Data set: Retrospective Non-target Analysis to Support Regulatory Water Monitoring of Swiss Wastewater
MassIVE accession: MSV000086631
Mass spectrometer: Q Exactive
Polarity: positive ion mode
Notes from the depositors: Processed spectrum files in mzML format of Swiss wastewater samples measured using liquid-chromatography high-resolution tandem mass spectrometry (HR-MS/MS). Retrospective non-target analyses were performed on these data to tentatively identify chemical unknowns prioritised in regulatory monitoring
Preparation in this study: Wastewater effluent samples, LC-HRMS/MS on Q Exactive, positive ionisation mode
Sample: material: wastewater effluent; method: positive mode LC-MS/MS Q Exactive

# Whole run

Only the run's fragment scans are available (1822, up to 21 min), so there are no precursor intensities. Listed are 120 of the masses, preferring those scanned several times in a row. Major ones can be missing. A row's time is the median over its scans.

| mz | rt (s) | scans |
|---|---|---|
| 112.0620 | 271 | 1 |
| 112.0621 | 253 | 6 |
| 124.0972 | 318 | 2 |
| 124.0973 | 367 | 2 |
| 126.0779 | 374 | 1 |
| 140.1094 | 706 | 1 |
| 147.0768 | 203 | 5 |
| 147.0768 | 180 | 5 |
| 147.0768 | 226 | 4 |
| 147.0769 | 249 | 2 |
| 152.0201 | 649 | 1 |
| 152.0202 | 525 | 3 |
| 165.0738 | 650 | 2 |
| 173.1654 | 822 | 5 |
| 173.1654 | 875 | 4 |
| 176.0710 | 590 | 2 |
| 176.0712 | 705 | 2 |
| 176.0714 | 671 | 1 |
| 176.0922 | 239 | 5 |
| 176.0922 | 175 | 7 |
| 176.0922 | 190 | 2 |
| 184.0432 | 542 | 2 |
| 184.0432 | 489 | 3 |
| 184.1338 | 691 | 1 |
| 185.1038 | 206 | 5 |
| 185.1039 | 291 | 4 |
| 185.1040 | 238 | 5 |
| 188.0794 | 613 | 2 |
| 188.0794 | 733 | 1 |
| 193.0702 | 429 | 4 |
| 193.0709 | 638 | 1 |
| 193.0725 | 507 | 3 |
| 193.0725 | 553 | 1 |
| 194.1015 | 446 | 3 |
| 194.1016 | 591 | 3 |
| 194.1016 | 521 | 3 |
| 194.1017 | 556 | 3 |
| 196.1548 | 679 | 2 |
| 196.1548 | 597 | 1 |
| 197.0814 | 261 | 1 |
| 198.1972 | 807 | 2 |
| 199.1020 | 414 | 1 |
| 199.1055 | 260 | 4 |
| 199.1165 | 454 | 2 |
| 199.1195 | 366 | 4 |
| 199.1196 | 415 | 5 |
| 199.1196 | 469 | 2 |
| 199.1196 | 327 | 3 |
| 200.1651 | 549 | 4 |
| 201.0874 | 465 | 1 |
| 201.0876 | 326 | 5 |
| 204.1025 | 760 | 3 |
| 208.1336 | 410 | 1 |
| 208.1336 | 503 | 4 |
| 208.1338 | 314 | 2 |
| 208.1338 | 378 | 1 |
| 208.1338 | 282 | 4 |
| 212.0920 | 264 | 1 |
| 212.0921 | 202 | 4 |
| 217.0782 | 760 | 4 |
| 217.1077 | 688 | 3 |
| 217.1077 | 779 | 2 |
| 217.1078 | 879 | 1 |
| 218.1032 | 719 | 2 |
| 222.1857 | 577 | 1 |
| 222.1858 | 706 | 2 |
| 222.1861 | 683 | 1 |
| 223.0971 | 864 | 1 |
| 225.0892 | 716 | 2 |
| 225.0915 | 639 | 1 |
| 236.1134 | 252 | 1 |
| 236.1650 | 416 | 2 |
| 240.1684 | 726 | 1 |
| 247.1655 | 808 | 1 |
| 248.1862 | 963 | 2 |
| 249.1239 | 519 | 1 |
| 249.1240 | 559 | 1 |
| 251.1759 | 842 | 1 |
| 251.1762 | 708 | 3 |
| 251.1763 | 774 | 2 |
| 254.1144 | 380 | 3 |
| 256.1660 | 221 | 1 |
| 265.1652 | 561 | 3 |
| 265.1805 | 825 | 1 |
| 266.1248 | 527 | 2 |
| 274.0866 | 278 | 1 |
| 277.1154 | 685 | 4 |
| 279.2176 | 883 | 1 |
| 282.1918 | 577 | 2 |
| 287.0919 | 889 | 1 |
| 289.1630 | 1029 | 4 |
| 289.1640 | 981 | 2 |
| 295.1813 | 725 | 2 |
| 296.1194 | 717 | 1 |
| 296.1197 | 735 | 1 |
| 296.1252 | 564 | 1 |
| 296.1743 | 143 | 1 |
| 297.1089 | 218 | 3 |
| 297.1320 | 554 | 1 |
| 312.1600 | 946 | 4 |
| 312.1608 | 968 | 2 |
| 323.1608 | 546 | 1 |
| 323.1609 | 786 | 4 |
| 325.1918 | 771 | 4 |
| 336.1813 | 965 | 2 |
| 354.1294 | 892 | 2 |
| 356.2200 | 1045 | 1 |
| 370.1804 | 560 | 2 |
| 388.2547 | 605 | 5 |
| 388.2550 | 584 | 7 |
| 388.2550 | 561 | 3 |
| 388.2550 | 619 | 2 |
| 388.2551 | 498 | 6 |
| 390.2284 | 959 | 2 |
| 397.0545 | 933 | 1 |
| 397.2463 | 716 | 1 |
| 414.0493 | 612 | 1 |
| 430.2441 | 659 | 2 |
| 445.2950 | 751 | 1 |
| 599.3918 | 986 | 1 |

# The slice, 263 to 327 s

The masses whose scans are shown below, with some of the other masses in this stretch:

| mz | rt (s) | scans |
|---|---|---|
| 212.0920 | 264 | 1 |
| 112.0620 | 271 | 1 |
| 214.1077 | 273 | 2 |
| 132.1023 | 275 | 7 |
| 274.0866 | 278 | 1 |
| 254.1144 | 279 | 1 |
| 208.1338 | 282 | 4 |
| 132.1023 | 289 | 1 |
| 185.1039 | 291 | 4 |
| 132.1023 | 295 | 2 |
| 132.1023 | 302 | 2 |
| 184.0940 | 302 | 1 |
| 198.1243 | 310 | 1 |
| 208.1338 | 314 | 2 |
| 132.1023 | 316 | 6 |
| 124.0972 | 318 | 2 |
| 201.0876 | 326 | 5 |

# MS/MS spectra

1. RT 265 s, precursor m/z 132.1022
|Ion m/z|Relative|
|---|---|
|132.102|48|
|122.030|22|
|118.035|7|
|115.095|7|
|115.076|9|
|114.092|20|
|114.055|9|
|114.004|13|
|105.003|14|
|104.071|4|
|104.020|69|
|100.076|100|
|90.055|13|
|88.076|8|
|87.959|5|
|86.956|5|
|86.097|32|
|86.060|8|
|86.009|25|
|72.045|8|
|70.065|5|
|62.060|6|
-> C6H14NO2+; most likely C6H13NO2 as [M+H]+. No structure assigned. Confidence 0.94.
Assigned peaks: 132.102 = precursor; 115.076 = C6H11O2+ loss of NH3; 114.092 = C6H12NO+ loss of H2O; 104.071 = C4H10NO2+ loss of C2H4; 100.076 = C5H10NO+ loss of CH4O; 90.055 = C3H8NO2+ loss of C3H6; 88.076 = C4H10NO+ loss of C2H4O; 86.097 = C5H12N+ loss of CH2O2; 86.060 = C4H8NO+ loss of C2H6O; 72.045 = C3H6NO+ loss of C3H8O; 70.065 = C4H8N+ loss of C2H6O2; 62.060 = C2H8NO+ loss of C4H6O

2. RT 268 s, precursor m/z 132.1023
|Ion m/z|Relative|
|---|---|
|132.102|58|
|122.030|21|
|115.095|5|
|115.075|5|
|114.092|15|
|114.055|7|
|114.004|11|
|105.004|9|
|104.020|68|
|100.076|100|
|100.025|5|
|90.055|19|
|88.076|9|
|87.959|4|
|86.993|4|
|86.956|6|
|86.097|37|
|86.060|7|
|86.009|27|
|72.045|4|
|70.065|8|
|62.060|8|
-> C6H14NO2+; most likely C6H13NO2 as [M+H]+. No structure assigned. Confidence 0.95.
Assigned peaks: 132.102 = precursor; 115.075 = C6H11O2+ loss of NH3; 114.092 = C6H12NO+ loss of H2O; 100.076 = C5H10NO+ loss of CH4O; 90.055 = C3H8NO2+ loss of C3H6; 88.076 = C4H10NO+ loss of C2H4O; 86.097 = C5H12N+ loss of CH2O2; 86.060 = C4H8NO+ loss of C2H6O; 72.045 = C3H6NO+ loss of C3H8O; 70.065 = C4H8N+ loss of C2H6O2; 62.060 = C2H8NO+ loss of C4H6O

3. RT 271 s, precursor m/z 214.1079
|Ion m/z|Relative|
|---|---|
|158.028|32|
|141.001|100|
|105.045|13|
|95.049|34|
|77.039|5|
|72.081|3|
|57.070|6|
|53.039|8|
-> Best ion formula, uncertain: C10H16NO4+. The call may need more than this one scan. Some main peaks are unassigned, so the spectrum may be mixed.

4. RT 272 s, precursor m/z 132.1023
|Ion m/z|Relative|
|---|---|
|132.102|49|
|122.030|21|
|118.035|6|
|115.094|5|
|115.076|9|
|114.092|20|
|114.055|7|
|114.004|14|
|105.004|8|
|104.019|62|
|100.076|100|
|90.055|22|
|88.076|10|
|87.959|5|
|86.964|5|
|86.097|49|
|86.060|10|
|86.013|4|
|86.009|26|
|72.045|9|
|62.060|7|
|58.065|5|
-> C6H14NO2+; most likely C6H13NO2 as [M+H]+. No structure assigned. Confidence 0.94.
Assigned peaks: 132.102 = precursor; 115.076 = C6H11O2+ loss of NH3; 114.092 = C6H12NO+ loss of H2O; 100.076 = C5H10NO+ loss of CH4O; 90.055 = C3H8NO2+ loss of C3H6; 88.076 = C4H10NO+ loss of C2H4O; 86.097 = C5H12N+ loss of CH2O2; 86.060 = C4H8NO+ loss of C2H6O; 72.045 = C3H6NO+ loss of C3H8O; 62.060 = C2H8NO+ loss of C4H6O; 58.065 = C3H8N+ loss of C3H6O2

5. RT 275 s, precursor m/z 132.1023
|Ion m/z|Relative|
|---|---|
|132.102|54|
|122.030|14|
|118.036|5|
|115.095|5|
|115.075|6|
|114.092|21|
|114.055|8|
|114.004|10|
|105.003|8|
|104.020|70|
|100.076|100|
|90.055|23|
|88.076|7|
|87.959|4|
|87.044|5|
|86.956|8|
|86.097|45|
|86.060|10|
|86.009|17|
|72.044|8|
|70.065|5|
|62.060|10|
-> C6H14NO2+; most likely C6H13NO2 as [M+H]+. No structure assigned. Confidence 0.94.
Assigned peaks: 132.102 = precursor; 115.075 = C6H11O2+ loss of NH3; 114.092 = C6H12NO+ loss of H2O; 100.076 = C5H10NO+ loss of CH4O; 90.055 = C3H8NO2+ loss of C3H6; 88.076 = C4H10NO+ loss of C2H4O; 87.044 = C4H7O2+ loss of C2H7N; 86.097 = C5H12N+ loss of CH2O2; 86.060 = C4H8NO+ loss of C2H6O; 72.044 = C3H6NO+ loss of C3H8O; 70.065 = C4H8N+ loss of C2H6O2; 62.060 = C2H8NO+ loss of C4H6O

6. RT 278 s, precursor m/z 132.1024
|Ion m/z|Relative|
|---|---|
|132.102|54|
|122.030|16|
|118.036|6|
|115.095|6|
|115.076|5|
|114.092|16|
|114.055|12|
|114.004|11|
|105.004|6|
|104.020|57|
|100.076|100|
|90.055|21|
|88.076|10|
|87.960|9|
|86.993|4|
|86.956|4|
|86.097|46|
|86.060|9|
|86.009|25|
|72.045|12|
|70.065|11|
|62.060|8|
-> C6H14NO2+; most likely C6H13NO2 as [M+H]+. No structure assigned. Confidence 0.94.
Assigned peaks: 132.102 = precursor; 115.076 = C6H11O2+ loss of NH3; 114.092 = C6H12NO+ loss of H2O; 100.076 = C5H10NO+ loss of CH4O; 90.055 = C3H8NO2+ loss of C3H6; 88.076 = C4H10NO+ loss of C2H4O; 86.097 = C5H12N+ loss of CH2O2; 86.060 = C4H8NO+ loss of C2H6O; 72.045 = C3H6NO+ loss of C3H8O; 70.065 = C4H8N+ loss of C2H6O2; 62.060 = C2H8NO+ loss of C4H6O

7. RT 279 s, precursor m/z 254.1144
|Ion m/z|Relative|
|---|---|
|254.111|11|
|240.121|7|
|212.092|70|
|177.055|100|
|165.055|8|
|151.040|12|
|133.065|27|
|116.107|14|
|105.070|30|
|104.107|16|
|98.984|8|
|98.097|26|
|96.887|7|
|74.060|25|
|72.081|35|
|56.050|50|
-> Formula C11H15N3O4 ([M+H]+), rings plus double bonds: 6. No structure assigned.
Assigned peaks: 212.092 = C10H14NO4+ loss of CH2N2; 177.055 = C10H9O3+ loss of CH7N3O; 165.055 = C9H9O3+ loss of C2H7N3O; 151.040 = C8H7O3+ loss of C3H9N3O; 133.065 = C9H9O+ loss of C2H7N3O3; 105.070 = C8H9+ loss of C3H7N3O4; 98.097 = C6H12N+ loss of C5H4N2O4; 74.060 = C3H8NO+ loss of C8H8N2O3; 72.081 = C4H10N+ loss of C7H6N2O4; 56.050 = C3H6N+ loss of C8H10N2O4

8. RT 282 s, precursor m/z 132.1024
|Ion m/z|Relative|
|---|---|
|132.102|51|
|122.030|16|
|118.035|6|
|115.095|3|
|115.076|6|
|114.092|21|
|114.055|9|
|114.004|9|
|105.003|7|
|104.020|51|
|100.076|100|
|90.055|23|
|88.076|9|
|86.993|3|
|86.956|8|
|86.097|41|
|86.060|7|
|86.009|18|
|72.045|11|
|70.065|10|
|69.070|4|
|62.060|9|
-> C6H14NO2+; most likely C6H13NO2 as [M+H]+. No structure assigned. Confidence 0.95.
Assigned peaks: 132.102 = precursor; 115.076 = C6H11O2+ loss of NH3; 114.092 = C6H12NO+ loss of H2O; 100.076 = C5H10NO+ loss of CH4O; 90.055 = C3H8NO2+ loss of C3H6; 88.076 = C4H10NO+ loss of C2H4O; 86.097 = C5H12N+ loss of CH2O2; 86.060 = C4H8NO+ loss of C2H6O; 72.045 = C3H6NO+ loss of C3H8O; 70.065 = C4H8N+ loss of C2H6O2; 62.060 = C2H8NO+ loss of C4H6O

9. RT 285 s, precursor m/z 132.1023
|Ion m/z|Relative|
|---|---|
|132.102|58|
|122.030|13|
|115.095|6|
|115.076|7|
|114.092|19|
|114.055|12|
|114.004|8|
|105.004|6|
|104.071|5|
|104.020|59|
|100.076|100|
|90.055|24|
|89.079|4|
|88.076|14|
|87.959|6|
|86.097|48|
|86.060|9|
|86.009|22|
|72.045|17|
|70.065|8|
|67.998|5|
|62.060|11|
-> C6H14NO2+; most likely C6H13NO2 as [M+H]+. No structure assigned. Confidence 0.98.
Candidates for C6H13NO2 [M+H]+, with the chance of each: Leucine, CC(C)CC(N)C(=O)O, p=0.07; NAE 4:0, CCCC(=O)NCCO, p=0.05; N-(2-hydroxyethyl)-2-methylpropanamide, CC(C)C(=O)NCCO, p=0.03; other, p=0.85
Assigned peaks: 132.102 = precursor; 115.076 = C6H11O2+ loss of NH3; 114.092 = C6H12NO+ loss of H2O; 104.071 = C4H10NO2+ loss of C2H4; 100.076 = C5H10NO+ loss of CH4O; 90.055 = C3H8NO2+ loss of C3H6; 88.076 = C4H10NO+ loss of C2H4O; 86.097 = C5H12N+ loss of CH2O2; 86.060 = C4H8NO+ loss of C2H6O; 72.045 = C3H6NO+ loss of C3H8O; 70.065 = C4H8N+ loss of C2H6O2; 62.060 = C2H8NO+ loss of C4H6O

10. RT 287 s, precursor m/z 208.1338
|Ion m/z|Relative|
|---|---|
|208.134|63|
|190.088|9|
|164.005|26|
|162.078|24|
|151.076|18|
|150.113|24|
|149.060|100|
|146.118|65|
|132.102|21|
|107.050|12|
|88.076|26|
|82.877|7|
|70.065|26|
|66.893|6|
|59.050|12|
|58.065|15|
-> Ion formula C12H18NO2+; adduct and structure open. Confidence 0.97.
Assigned peaks: 208.134 = precursor; 151.076 = C9H11O2+ loss of C3H7N; 149.060 = C9H9O2+ loss of C3H9N; 132.102 = C6H14NO2+ loss of C6H4; 107.050 = C7H7O+ loss of C5H11NO; 88.076 = C4H10NO+ loss of C8H8O; 70.065 = C4H8N+ loss of C8H10O2; 59.050 = C3H7O+ loss of C9H11NO; 58.065 = C3H8N+ loss of C9H10O2

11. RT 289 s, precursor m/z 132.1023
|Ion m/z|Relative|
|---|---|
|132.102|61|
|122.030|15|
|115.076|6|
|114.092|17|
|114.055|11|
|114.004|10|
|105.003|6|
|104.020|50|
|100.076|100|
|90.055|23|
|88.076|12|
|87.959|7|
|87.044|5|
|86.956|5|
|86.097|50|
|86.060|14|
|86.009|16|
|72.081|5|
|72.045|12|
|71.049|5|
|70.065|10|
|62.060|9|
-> C6H14NO2+; most likely C6H13NO2 as [M+H]+. No structure assigned. Confidence 0.97.
Candidates for C6H13NO2 [M+H]+, with the chance of each: Leucine, CC(C)CC(N)C(=O)O, p=0.07; NAE 4:0, CCCC(=O)NCCO, p=0.05; N-(2-hydroxyethyl)-2-methylpropanamide, CC(C)C(=O)NCCO, p=0.03; other, p=0.85
Assigned peaks: 132.102 = precursor; 115.076 = C6H11O2+ loss of NH3; 114.092 = C6H12NO+ loss of H2O; 100.076 = C5H10NO+ loss of CH4O; 90.055 = C3H8NO2+ loss of C3H6; 88.076 = C4H10NO+ loss of C2H4O; 87.044 = C4H7O2+ loss of C2H7N; 86.097 = C5H12N+ loss of CH2O2; 86.060 = C4H8NO+ loss of C2H6O; 72.081 = C4H10N+ loss of C2H4O2; 72.045 = C3H6NO+ loss of C3H8O; 71.049 = C4H7O+ loss of C2H7NO; 70.065 = C4H8N+ loss of C2H6O2; 62.060 = C2H8NO+ loss of C4H6O

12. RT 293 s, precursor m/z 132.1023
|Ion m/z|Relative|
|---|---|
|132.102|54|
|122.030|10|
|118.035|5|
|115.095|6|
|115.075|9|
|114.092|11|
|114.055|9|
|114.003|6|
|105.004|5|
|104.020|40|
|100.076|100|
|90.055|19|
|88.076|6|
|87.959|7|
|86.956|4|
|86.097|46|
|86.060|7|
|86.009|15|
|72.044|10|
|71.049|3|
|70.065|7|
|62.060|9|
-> C6H14NO2+; most likely C6H13NO2 as [M+H]+. No structure assigned. Confidence 0.98.
Candidates for C6H13NO2 [M+H]+, with the chance of each: Leucine, CC(C)CC(N)C(=O)O, p=0.13; NAE 4:0, CCCC(=O)NCCO, p=0.05; N-(2-hydroxyethyl)-2-methylpropanamide, CC(C)C(=O)NCCO, p=0.03; other, p=0.79
Assigned peaks: 132.102 = precursor; 115.075 = C6H11O2+ loss of NH3; 114.092 = C6H12NO+ loss of H2O; 100.076 = C5H10NO+ loss of CH4O; 90.055 = C3H8NO2+ loss of C3H6; 88.076 = C4H10NO+ loss of C2H4O; 86.097 = C5H12N+ loss of CH2O2; 86.060 = C4H8NO+ loss of C2H6O; 72.044 = C3H6NO+ loss of C3H8O; 70.065 = C4H8N+ loss of C2H6O2; 62.060 = C2H8NO+ loss of C4H6O

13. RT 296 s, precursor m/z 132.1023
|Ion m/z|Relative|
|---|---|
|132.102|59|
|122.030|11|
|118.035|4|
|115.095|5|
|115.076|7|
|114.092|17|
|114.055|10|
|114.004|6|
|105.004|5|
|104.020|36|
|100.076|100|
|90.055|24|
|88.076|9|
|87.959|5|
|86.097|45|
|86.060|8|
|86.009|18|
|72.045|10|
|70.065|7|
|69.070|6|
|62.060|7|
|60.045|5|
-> C6H14NO2+; most likely C6H13NO2 as [M+H]+. No structure assigned. Confidence 0.98.
Candidates for C6H13NO2 [M+H]+, with the chance of each: Leucine, CC(C)CC(N)C(=O)O, p=0.13; NAE 4:0, CCCC(=O)NCCO, p=0.05; N-(2-hydroxyethyl)-2-methylpropanamide, CC(C)C(=O)NCCO, p=0.03; other, p=0.79
Assigned peaks: 132.102 = precursor; 115.076 = C6H11O2+ loss of NH3; 114.092 = C6H12NO+ loss of H2O; 100.076 = C5H10NO+ loss of CH4O; 90.055 = C3H8NO2+ loss of C3H6; 88.076 = C4H10NO+ loss of C2H4O; 86.097 = C5H12N+ loss of CH2O2; 86.060 = C4H8NO+ loss of C2H6O; 72.045 = C3H6NO+ loss of C3H8O; 70.065 = C4H8N+ loss of C2H6O2; 69.070 = C5H9+ loss of CH5NO2; 62.060 = C2H8NO+ loss of C4H6O; 60.045 = C2H6NO+ loss of C4H8O

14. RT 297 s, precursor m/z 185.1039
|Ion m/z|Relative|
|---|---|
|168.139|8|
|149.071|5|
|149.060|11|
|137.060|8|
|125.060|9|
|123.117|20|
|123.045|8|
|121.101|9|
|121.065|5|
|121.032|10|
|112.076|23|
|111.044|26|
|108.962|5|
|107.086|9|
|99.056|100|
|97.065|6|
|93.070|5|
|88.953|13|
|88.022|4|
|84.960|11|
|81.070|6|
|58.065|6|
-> Ion formula C7H13N4O2+; adduct and structure open. Confidence 0.91.
Assigned peaks: 149.060 = C7H7N3O+•; 112.076 = C6H10NO+ loss of CH3N3O; 99.056 = C4H7N2O+ loss of C3H6N2O; 58.065 = C3H8N+ loss of C4H5N3O2

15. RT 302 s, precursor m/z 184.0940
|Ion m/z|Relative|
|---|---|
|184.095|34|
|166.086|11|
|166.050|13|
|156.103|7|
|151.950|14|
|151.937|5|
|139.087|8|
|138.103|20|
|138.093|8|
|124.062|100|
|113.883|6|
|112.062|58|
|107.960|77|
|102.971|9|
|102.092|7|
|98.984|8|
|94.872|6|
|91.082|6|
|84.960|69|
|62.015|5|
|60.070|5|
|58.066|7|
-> Low-mass fragments fit 139.087 C7H11N2O+, 138.103 C7H12N3+, 102.092 C5H12NO+, 58.066 C3H8N+. Formula: undetermined. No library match.

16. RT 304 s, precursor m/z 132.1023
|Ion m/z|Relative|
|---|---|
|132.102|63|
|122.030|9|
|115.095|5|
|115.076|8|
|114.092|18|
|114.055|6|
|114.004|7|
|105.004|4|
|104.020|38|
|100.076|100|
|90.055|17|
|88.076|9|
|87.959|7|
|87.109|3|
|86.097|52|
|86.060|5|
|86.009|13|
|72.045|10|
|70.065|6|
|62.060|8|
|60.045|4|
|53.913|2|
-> C6H14NO2+; most likely C6H13NO2 as [M+H]+. No structure assigned. Confidence 0.99.
Candidates for C6H13NO2 [M+H]+, with the chance of each: Leucine, CC(C)CC(N)C(=O)O, p=0.13; NAE 4:0, CCCC(=O)NCCO, p=0.05; N-(2-hydroxyethyl)-2-methylpropanamide, CC(C)C(=O)NCCO, p=0.03; other, p=0.79
Assigned peaks: 132.102 = precursor; 115.076 = C6H11O2+ loss of NH3; 114.092 = C6H12NO+ loss of H2O; 100.076 = C5H10NO+ loss of CH4O; 90.055 = C3H8NO2+ loss of C3H6; 88.076 = C4H10NO+ loss of C2H4O; 86.097 = C5H12N+ loss of CH2O2; 86.060 = C4H8NO+ loss of C2H6O; 72.045 = C3H6NO+ loss of C3H8O; 70.065 = C4H8N+ loss of C2H6O2; 62.060 = C2H8NO+ loss of C4H6O

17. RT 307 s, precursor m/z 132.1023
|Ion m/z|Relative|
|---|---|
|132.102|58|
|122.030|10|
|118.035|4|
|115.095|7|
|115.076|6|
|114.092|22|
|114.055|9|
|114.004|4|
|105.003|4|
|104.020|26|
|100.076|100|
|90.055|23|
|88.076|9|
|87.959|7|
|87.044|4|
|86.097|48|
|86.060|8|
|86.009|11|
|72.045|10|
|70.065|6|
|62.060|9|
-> C6H14NO2+; most likely C6H13NO2 as [M+H]+. No structure assigned. Confidence 0.99.
Candidates for C6H13NO2 [M+H]+, with the chance of each: Leucine, CC(C)CC(N)C(=O)O, p=0.13; NAE 4:0, CCCC(=O)NCCO, p=0.05; N-(2-hydroxyethyl)-2-methylpropanamide, CC(C)C(=O)NCCO, p=0.03; other, p=0.79
Assigned peaks: 132.102 = precursor; 115.076 = C6H11O2+ loss of NH3; 114.092 = C6H12NO+ loss of H2O; 100.076 = C5H10NO+ loss of CH4O; 90.055 = C3H8NO2+ loss of C3H6; 88.076 = C4H10NO+ loss of C2H4O; 86.097 = C5H12N+ loss of CH2O2; 86.060 = C4H8NO+ loss of C2H6O; 72.045 = C3H6NO+ loss of C3H8O; 70.065 = C4H8N+ loss of C2H6O2; 62.060 = C2H8NO+ loss of C4H6O

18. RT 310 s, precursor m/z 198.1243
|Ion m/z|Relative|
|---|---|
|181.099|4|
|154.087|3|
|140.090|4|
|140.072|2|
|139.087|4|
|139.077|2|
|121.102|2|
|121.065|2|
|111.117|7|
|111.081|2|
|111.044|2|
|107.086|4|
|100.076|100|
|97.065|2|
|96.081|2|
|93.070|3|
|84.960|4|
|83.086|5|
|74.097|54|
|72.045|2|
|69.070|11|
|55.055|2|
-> Ion formula C9H16N3O2+; adduct and structure open. Confidence 0.95.
Assigned peaks: 139.087 = C7H11N2O+ loss of C2H5NO; 111.117 = C8H15+ loss of CHN3O2; 100.076 = C5H10NO+ loss of C4H6N2O; 83.086 = C6H11+ loss of C3H5N3O2; 74.097 = C4H12N+ loss of C5H4N2O2; 69.070 = C5H9+ loss of C4H7N3O2

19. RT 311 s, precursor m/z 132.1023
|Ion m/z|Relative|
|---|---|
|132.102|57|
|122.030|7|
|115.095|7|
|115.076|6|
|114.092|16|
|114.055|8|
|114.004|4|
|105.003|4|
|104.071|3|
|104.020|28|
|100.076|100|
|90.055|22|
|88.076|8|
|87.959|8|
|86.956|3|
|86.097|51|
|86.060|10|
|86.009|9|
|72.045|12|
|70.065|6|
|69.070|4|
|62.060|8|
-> C6H14NO2+; most likely C6H13NO2 as [M+H]+. No structure assigned. Confidence 0.99.
Candidates for C6H13NO2 [M+H]+, with the chance of each: Leucine, CC(C)CC(N)C(=O)O, p=0.07; NAE 4:0, CCCC(=O)NCCO, p=0.05; N-(2-hydroxyethyl)-2-methylpropanamide, CC(C)C(=O)NCCO, p=0.03; other, p=0.85
Assigned peaks: 132.102 = precursor; 115.076 = C6H11O2+ loss of NH3; 114.092 = C6H12NO+ loss of H2O; 100.076 = C5H10NO+ loss of CH4O; 90.055 = C3H8NO2+ loss of C3H6; 88.076 = C4H10NO+ loss of C2H4O; 86.097 = C5H12N+ loss of CH2O2; 86.060 = C4H8NO+ loss of C2H6O; 72.045 = C3H6NO+ loss of C3H8O; 70.065 = C4H8N+ loss of C2H6O2; 62.060 = C2H8NO+ loss of C4H6O

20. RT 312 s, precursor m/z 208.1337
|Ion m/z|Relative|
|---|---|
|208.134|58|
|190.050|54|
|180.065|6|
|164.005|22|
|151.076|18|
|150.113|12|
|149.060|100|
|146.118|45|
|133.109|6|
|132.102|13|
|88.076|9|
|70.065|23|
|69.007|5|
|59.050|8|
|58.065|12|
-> Ion formula C12H18NO2+; adduct and structure open. Confidence 0.97.
Assigned peaks: 208.134 = precursor; 151.076 = C9H11O2+ loss of C3H7N; 149.060 = C9H9O2+ loss of C3H9N; 132.102 = C6H14NO2+ loss of C6H4; 88.076 = C4H10NO+ loss of C8H8O; 70.065 = C4H8N+ loss of C8H10O2; 59.050 = C3H7O+ loss of C9H11NO; 58.065 = C3H8N+ loss of C9H10O2

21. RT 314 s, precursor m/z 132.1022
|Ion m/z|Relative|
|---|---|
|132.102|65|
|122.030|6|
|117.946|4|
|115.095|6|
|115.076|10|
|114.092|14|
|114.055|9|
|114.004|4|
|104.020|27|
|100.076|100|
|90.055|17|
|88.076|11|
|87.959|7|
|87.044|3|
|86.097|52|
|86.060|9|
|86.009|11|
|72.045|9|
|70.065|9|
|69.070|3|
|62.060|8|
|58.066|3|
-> Ion formula C6H14NO2+; adduct and structure open. Confidence 1.00.
Assigned peaks: 132.102 = precursor; 115.076 = C6H11O2+ loss of NH3; 114.092 = C6H12NO+ loss of H2O; 100.076 = C5H10NO+ loss of CH4O; 90.055 = C3H8NO2+ loss of C3H6; 88.076 = C4H10NO+ loss of C2H4O; 86.097 = C5H12N+ loss of CH2O2; 86.060 = C4H8NO+ loss of C2H6O; 72.045 = C3H6NO+ loss of C3H8O; 70.065 = C4H8N+ loss of C2H6O2; 62.060 = C2H8NO+ loss of C4H6O

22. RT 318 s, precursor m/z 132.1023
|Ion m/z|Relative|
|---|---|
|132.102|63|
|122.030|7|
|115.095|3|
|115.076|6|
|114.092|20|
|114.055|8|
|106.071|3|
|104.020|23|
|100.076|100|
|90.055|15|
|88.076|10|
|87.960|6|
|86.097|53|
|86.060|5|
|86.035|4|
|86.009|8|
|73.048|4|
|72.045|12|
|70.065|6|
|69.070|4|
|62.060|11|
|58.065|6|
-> Ion formula C6H14NO2+; adduct and structure open. Confidence 1.00.
Assigned peaks: 132.102 = precursor; 115.076 = C6H11O2+ loss of NH3; 114.092 = C6H12NO+ loss of H2O; 100.076 = C5H10NO+ loss of CH4O; 90.055 = C3H8NO2+ loss of C3H6; 88.076 = C4H10NO+ loss of C2H4O; 86.097 = C5H12N+ loss of CH2O2; 86.060 = C4H8NO+ loss of C2H6O; 72.045 = C3H6NO+ loss of C3H8O; 70.065 = C4H8N+ loss of C2H6O2; 69.070 = C5H9+ loss of CH5NO2; 62.060 = C2H8NO+ loss of C4H6O; 58.065 = C3H8N+ loss of C3H6O2

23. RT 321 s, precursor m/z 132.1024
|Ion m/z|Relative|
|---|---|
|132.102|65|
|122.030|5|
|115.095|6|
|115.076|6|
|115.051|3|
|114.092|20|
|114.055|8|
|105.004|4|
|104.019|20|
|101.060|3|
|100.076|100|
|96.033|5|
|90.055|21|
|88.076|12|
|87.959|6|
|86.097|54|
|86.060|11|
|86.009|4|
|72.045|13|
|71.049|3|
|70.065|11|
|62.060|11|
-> C6H14NO2+; most likely C6H13NO2 as [M+H]+. No structure assigned. Confidence 0.99.
Candidates for C6H13NO2 [M+H]+, with the chance of each: Leucine, CC(C)CC(N)C(=O)O, p=0.13; NAE 4:0, CCCC(=O)NCCO, p=0.05; N-(2-hydroxyethyl)-2-methylpropanamide, CC(C)C(=O)NCCO, p=0.03; other, p=0.79
Assigned peaks: 132.102 = precursor; 115.076 = C6H11O2+ loss of NH3; 114.092 = C6H12NO+ loss of H2O; 100.076 = C5H10NO+ loss of CH4O; 90.055 = C3H8NO2+ loss of C3H6; 88.076 = C4H10NO+ loss of C2H4O; 86.097 = C5H12N+ loss of CH2O2; 86.060 = C4H8NO+ loss of C2H6O; 72.045 = C3H6NO+ loss of C3H8O; 70.065 = C4H8N+ loss of C2H6O2; 62.060 = C2H8NO+ loss of C4H6O

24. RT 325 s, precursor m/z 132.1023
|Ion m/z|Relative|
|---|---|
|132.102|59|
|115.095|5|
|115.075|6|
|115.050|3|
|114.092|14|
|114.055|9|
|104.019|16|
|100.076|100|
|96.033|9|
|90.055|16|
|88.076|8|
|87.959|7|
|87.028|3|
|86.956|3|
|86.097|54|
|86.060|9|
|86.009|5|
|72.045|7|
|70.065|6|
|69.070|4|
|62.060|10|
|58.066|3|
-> C6H14NO2+; most likely C6H13NO2 as [M+H]+. No structure assigned. Confidence 0.99.
Candidates for C6H13NO2 [M+H]+, with the chance of each: Leucine, CC(C)CC(N)C(=O)O, p=0.13; NAE 4:0, CCCC(=O)NCCO, p=0.05; N-(2-hydroxyethyl)-2-methylpropanamide, CC(C)C(=O)NCCO, p=0.03; other, p=0.79
Assigned peaks: 132.102 = precursor; 115.075 = C6H11O2+ loss of NH3; 114.092 = C6H12NO+ loss of H2O; 100.076 = C5H10NO+ loss of CH4O; 90.055 = C3H8NO2+ loss of C3H6; 88.076 = C4H10NO+ loss of C2H4O; 86.097 = C5H12N+ loss of CH2O2; 86.060 = C4H8NO+ loss of C2H6O; 72.045 = C3H6NO+ loss of C3H8O; 70.065 = C4H8N+ loss of C2H6O2; 62.060 = C2H8NO+ loss of C4H6O

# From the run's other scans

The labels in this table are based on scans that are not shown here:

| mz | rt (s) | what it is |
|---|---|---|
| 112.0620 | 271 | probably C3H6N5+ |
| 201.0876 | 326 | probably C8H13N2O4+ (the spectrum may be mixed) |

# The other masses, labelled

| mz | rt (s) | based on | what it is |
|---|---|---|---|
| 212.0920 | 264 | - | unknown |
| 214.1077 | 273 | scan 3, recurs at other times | tentatively C10H16NO4+ (the spectrum may be mixed) (perhaps background, or a peak's tail) |
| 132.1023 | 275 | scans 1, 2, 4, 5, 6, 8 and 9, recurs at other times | probably C6H13NO2 [M+H]+ (perhaps background, or a peak's tail) |
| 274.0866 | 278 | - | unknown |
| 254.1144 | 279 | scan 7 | probably C11H15N3O4 [M+H]+ |
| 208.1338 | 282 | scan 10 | C12H18NO2+ |
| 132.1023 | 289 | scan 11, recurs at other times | probably C6H13NO2 [M+H]+ (perhaps background, or a peak's tail) |
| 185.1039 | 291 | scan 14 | C7H13N4O2+ |
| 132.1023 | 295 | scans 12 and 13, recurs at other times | probably C6H13NO2 [M+H]+ (perhaps background, or a peak's tail) |
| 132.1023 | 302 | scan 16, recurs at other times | probably C6H13NO2 [M+H]+ (perhaps background, or a peak's tail) |
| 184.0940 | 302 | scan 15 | unknown |
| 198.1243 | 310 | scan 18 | C9H16N3O2+ |
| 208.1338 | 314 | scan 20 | C12H18NO2+ |
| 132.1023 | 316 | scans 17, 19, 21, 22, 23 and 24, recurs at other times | probably C6H13NO2 [M+H]+ (perhaps background, or a peak's tail) |
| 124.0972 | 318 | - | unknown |